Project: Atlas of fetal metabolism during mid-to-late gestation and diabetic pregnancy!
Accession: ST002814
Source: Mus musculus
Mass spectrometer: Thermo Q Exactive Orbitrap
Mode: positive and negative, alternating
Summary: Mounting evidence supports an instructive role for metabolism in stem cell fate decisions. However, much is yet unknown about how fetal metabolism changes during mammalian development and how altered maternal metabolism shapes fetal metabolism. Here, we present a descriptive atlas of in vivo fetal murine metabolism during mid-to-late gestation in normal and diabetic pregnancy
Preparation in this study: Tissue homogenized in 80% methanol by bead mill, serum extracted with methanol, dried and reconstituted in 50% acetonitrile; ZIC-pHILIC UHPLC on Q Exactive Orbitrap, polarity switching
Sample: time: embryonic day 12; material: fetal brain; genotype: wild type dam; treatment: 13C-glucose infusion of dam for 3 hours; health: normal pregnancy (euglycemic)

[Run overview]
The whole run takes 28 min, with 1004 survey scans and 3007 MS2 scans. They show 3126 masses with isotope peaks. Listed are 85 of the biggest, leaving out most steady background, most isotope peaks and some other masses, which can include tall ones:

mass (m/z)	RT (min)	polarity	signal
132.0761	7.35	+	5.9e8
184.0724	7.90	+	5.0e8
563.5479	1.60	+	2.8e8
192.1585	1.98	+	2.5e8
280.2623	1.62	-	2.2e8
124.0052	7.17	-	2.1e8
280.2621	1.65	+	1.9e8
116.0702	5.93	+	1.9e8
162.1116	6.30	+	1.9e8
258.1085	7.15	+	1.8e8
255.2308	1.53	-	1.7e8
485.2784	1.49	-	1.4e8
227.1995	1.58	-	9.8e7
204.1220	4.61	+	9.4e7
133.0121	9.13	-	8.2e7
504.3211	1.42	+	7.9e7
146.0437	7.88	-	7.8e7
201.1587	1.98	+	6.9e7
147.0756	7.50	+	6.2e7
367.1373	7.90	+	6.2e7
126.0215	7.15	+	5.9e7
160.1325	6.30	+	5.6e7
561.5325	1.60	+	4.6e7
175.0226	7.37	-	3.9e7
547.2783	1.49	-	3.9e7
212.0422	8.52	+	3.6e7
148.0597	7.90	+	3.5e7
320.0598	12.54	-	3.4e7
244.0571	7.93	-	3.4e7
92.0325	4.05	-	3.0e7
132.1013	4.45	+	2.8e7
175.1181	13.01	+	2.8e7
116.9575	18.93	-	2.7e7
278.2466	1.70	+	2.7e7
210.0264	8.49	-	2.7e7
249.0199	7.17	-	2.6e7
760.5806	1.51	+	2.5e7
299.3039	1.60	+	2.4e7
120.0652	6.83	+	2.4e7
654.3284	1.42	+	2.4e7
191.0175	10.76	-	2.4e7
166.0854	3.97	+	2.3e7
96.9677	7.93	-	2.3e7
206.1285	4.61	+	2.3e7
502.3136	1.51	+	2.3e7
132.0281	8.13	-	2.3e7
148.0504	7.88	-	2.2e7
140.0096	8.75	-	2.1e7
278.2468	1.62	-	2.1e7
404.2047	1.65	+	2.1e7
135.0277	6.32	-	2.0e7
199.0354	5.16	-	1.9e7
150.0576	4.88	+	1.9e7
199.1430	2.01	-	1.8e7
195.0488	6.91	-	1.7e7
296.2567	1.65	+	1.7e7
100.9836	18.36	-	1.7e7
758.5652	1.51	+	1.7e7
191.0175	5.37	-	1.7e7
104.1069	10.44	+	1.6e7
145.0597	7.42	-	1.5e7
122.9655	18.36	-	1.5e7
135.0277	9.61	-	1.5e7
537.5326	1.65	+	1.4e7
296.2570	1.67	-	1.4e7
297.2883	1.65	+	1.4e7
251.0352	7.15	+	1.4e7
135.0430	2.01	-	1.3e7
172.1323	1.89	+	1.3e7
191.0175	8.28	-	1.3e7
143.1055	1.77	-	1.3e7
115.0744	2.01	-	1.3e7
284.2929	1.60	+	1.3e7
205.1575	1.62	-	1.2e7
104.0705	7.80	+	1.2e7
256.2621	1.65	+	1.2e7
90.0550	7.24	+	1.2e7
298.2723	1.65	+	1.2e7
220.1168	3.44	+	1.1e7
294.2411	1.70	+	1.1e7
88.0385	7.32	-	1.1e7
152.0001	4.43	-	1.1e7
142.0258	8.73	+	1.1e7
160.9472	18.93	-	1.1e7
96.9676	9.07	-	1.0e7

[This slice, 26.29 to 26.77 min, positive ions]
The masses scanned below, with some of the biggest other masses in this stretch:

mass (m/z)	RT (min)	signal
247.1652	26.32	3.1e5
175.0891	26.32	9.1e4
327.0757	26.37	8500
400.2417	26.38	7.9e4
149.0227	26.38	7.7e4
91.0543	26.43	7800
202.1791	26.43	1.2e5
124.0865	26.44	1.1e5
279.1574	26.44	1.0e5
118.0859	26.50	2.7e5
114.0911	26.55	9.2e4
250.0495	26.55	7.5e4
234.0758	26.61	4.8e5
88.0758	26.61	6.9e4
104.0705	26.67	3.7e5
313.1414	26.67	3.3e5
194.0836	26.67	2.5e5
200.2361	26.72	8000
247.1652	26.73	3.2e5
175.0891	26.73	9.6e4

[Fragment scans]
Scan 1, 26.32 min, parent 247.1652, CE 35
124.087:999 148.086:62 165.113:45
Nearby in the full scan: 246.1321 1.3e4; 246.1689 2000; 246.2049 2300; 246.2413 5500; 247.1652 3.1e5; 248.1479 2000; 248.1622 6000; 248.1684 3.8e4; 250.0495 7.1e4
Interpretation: Best ion formula, uncertain: C12H19N6+. Estimated probability 0.74.
Fragment ions: 165.113 C8H13N4+ (loss of C4H6N2); 148.086 C8H10N3+ (loss of C4H9N3); 124.087 C6H10N3+

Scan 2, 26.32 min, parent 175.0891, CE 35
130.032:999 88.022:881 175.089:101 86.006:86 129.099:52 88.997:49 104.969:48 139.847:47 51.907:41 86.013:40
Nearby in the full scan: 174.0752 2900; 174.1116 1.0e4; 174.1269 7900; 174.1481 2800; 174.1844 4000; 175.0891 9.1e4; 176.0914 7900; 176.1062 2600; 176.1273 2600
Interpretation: [M+H]+ of C7H14N2OS; best candidate, uncertain: N,N-dimethylmorpholine-4-carbothioamide, CN(C)C(=S)N1CCOCC1. Estimated probability 0.58.
Structure candidates for C7H14N2OS [M+H]+, most likely first: N,N-dimethylmorpholine-4-carbothioamide, CN(C)C(=S)N1CCOCC1 58%; other 42%
Fragment ions: 175.089 C7H15N2OS+ precursor; 130.032 C5H8NOS+ (loss of C2H7N); 88.022 C3H6NS+ (loss of C4H9NO); 86.006 C3H4NS+ (loss of C4H11NO)

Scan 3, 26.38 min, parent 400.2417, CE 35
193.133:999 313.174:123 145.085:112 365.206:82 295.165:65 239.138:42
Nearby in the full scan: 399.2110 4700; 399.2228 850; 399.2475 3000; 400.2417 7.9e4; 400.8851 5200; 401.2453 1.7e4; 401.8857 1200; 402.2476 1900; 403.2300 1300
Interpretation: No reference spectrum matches. Ranked ion formulas (unconfirmed): C19H34N3O6+ 0.82. The first would be C19H33N3O6 as [M+H]+. If C19H34N3O6+: fragments: 365.206 C19H29N2O5+, 313.174 C15H25N2O5+, 295.165 C15H23N2O4+, 239.138 C12H19N2O3+, 193.133 C11H17N2O+, 145.085 C7H13O3+.

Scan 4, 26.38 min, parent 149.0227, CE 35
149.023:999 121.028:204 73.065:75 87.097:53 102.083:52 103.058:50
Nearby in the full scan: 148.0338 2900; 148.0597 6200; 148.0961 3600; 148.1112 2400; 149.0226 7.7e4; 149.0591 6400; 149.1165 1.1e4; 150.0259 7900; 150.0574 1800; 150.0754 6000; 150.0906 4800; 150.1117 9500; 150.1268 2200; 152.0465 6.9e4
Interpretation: Ion formula C8H5O3+; adduct and structure open.

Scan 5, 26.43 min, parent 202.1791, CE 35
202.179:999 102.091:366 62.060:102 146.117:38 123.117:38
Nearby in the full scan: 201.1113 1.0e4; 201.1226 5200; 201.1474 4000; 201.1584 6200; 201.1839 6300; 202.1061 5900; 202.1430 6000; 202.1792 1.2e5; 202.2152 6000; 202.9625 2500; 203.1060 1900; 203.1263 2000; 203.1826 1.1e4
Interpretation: [M+H]+ of C11H23NO2, probably 4-Hydroxy-1-(2-hydroxyethyl)-2,2,6,6-tetramethylpiperidine, CC1(C)CC(O)CC(C)(C)N1CCO. Estimated probability 0.78. Class: Piperidines.
Structure candidates for C11H23NO2 [M+H]+, most likely first: 4-Hydroxy-1-(2-hydroxyethyl)-2,2,6,6-tetramethylpiperidine, CC1(C)CC(O)CC(C)(C)N1CCO 78%; 1-(2-hydroxyethyl)-2,2,5,6-tetramethylpiperidin-4-ol, CC1C(O)CC(C)(C)N(CCO)C1C 4%; 1-(2-hydroxyethyl)-2,2,5,5-tetramethylpiperidin-4-ol, CC1(C)CN(CCO)C(C)(C)CC1O 4%; other 14%
Fragment ions: 202.179 C11H24NO2+ precursor; 146.117 C7H16NO2+ (loss of C4H8); 123.117 C9H15+; 102.091 C5H12NO+; 62.060 C2H8NO+

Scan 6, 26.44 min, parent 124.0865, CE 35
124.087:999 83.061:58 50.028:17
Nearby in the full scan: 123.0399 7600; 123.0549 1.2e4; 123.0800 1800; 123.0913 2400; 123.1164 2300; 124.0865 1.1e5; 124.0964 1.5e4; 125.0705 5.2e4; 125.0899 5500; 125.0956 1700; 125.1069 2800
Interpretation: Ion formula C6H10N3+; adduct and structure open. Estimated probability 0.98. Class: Diazines. A better scan would help confirm this.
Fragment ions: 124.087 C6H10N3+ precursor; 83.061 C4H7N2+ (loss of C2H3N)

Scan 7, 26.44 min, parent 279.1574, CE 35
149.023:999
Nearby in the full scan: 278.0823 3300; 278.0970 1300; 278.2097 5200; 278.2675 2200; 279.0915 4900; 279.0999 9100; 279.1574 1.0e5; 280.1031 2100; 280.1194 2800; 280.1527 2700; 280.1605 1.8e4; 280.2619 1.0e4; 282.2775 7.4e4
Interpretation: [M+H]+ of C16H22O4; a weak lead is Dibutyl phthalate, CCCCOC(=O)c1ccccc1C(=O)OCCCC or something close to it. Estimated probability 0.66. Class: Benzene and substituted derivatives.
Fragment ions: 149.023 C8H5O3+

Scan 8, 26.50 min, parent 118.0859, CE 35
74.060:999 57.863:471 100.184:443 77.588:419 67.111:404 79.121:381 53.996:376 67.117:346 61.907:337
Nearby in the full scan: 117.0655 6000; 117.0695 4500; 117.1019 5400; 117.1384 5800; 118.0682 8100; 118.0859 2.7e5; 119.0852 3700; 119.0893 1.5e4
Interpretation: Ion formula C5H12NO2+; adduct and structure open. Some main peaks are unassigned, so the spectrum may be mixed.

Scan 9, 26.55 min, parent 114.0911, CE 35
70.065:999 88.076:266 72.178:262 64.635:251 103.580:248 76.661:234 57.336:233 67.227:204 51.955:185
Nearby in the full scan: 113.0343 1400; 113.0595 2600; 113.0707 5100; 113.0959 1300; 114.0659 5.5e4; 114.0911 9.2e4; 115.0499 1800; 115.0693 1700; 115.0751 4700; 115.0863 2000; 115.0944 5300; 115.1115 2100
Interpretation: C6H12NO+; most likely C6H11NO as [M+H]+. No structure assigned. Some main peaks are unassigned, so the spectrum may be mixed.

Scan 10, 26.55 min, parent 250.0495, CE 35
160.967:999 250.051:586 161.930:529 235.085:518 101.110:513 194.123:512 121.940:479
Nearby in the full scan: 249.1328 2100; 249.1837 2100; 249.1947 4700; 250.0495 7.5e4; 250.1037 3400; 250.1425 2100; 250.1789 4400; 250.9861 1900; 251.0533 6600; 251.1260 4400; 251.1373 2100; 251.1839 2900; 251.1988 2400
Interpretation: Ion formula C7H17KNO4S+; adduct and structure open. This ion alone may not settle the call. Some main peaks are unassigned, so the spectrum may be mixed.

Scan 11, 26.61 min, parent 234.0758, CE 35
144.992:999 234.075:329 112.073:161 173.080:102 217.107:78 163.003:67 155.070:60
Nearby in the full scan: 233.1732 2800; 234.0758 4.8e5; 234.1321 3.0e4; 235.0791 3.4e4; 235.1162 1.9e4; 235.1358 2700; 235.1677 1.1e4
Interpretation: [M+Na]+ of C7H17NO4S; best candidate, uncertain: C[N+](C)(CCO)CCCS(=O)(=O)[O-]. Estimated probability 0.59. Class: Organic sulfonic acids and derivatives.
Structure candidates for C7H17NO4S [M+Na]+, most likely first: C[N+](C)(CCO)CCCS(=O)(=O)[O-] 59%; other 41%
Fragment ions: 234.075 C7H17NNaO4S+ precursor; 163.003 C3H8NaO4S+ (loss of C4H9N); 144.992 C3H6NaO3S+ (loss of C4H11NO); 112.073 C4H11NNaO+

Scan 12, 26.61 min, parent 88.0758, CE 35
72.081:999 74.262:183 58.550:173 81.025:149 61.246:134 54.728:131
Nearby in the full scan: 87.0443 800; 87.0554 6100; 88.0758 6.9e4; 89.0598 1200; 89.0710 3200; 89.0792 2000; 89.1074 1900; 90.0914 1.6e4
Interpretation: Best ion formula, uncertain: C4H10NO+.

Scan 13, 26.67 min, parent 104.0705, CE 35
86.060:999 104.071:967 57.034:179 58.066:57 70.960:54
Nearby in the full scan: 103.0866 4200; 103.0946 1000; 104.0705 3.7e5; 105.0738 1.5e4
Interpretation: [M+H]+ of C4H9NO2; best candidate, uncertain: 3-aminoisobutanoic acid, CC(CN)C(=O)O. Estimated probability 0.62.
Structure candidates for C4H9NO2 [M+H]+, most likely first: 3-aminoisobutanoic acid, CC(CN)C(=O)O 62%; other 38%
Fragment ions: 104.071 C4H10NO2+ precursor; 86.060 C4H8NO+ (loss of H2O); 58.066 C3H8N+ (loss of CH2O2); 57.034 C3H5O+ (loss of CH5NO)

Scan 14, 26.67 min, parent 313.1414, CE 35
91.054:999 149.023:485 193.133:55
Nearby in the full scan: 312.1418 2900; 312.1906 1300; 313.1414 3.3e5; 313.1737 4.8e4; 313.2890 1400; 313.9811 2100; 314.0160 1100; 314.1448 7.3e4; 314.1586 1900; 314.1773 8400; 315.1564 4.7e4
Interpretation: [M+H]+ of C19H20O4; probably Benzyl butyl phthalate, CCCCOC(=O)c1ccccc1C(=O)OCc1ccccc1 or a near isomer. Estimated probability 0.86. Class: Benzene and substituted derivatives.
Fragment ions: 149.023 C8H5O3+; 91.054 C7H7+

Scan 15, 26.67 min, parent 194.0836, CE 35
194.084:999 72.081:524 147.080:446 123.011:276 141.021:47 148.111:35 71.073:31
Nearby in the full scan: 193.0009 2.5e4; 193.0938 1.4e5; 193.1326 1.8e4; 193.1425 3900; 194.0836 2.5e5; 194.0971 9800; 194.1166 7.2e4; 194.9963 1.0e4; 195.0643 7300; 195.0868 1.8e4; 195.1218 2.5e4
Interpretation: C7H16NO3S+; most likely C7H17NO4S as [M+H-H2O]+. No structure assigned. A better scan would help confirm this. Estimated probability 0.71.
Structure candidates for C7H17NO4S [M+H-H2O]+, most likely first: 3-[2-hydroxypropyl(methyl)amino]propane-1-sulfonic acid, CC(O)CN(C)CCCS(=O)(=O)O 32%; other 68%
Fragment ions: 194.084 C7H16NO3S+ precursor; 123.011 C3H7O3S+ (loss of C4H9N); 72.081 C4H10N+

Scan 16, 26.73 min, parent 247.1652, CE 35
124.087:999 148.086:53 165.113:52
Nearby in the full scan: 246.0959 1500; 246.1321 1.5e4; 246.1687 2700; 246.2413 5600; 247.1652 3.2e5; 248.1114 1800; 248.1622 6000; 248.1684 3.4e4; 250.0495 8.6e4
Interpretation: Best ion formula, uncertain: C12H19N6+. Estimated probability 0.74.
Fragment ions: 165.113 C8H13N4+ (loss of C4H6N2); 148.086 C8H10N3+ (loss of C4H9N3); 124.087 C6H10N3+

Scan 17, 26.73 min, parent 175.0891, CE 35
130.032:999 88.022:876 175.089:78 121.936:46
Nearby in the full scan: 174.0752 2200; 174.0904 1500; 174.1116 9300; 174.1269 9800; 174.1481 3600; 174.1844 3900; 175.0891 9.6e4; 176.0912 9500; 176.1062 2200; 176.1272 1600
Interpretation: [M+H]+ of C7H14N2OS; best candidate, uncertain: N,N-dimethylmorpholine-4-carbothioamide, CN(C)C(=S)N1CCOCC1. A better scan would help confirm this. Estimated probability 0.55.
Structure candidates for C7H14N2OS [M+H]+, most likely first: N,N-dimethylmorpholine-4-carbothioamide, CN(C)C(=S)N1CCOCC1 55%; other 45%
Fragment ions: 175.089 C7H15N2OS+ precursor; 130.032 C5H8NOS+ (loss of C2H7N); 88.022 C3H6NS+ (loss of C4H9NO)

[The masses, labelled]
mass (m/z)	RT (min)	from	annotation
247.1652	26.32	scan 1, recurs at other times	tentatively C12H19N6+ (perhaps background, or a peak's tail)
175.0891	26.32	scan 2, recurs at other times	tentatively N,N-dimethylmorpholine-4-carbothioamide, C7H14N2OS [M+H]+ (perhaps background, or a peak's tail)
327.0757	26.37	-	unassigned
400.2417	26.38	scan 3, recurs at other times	unassigned (perhaps background, or a peak's tail)
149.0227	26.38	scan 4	probably C8H5O3+
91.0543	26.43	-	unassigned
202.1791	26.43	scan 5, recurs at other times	likely 4-Hydroxy-1-(2-hydroxyethyl)-2,2,6,6-tetramethylpiperidine, C11H23NO2 [M+H]+, usually a lab contaminant (perhaps background, or a peak's tail)
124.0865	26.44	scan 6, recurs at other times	probably C6H10N3+ (perhaps background, or a peak's tail)
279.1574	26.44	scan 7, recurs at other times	tentatively Dibutyl phthalate or an isomer, C16H22O4 [M+H]+, usually a lab contaminant (perhaps background, or a peak's tail)
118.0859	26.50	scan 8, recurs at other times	probably C5H12NO2+ (the spectrum may be mixed) (perhaps background, or a peak's tail)
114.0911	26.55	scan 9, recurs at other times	probably C6H11NO [M+H]+ (the spectrum may be mixed) (perhaps background, or a peak's tail)
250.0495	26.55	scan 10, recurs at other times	probably C7H17KNO4S+ (the spectrum may be mixed) (perhaps background, or a peak's tail)
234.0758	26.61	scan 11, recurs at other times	tentatively C[N+](C)(CCO)CCCS(=O)(=O)[O-], C7H17NO4S [M+Na]+, usually a lab contaminant (perhaps background, or a peak's tail)
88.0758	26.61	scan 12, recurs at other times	tentatively C4H10NO+ (perhaps background, or a peak's tail)
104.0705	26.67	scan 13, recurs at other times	tentatively 3-aminoisobutanoic acid, C4H9NO2 [M+H]+ (perhaps background, or a peak's tail)
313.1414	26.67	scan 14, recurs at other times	likely Benzyl butyl phthalate or an isomer, C19H20O4 [M+H]+, usually a lab contaminant (perhaps background, or a peak's tail)
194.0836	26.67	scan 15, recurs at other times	probably C7H17NO4S [M+H-H2O]+ (perhaps background, or a peak's tail)
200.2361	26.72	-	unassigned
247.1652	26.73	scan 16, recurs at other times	tentatively C12H19N6+ (perhaps background, or a peak's tail)
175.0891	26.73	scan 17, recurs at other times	tentatively N,N-dimethylmorpholine-4-carbothioamide, C7H14N2OS [M+H]+ (perhaps background, or a peak's tail)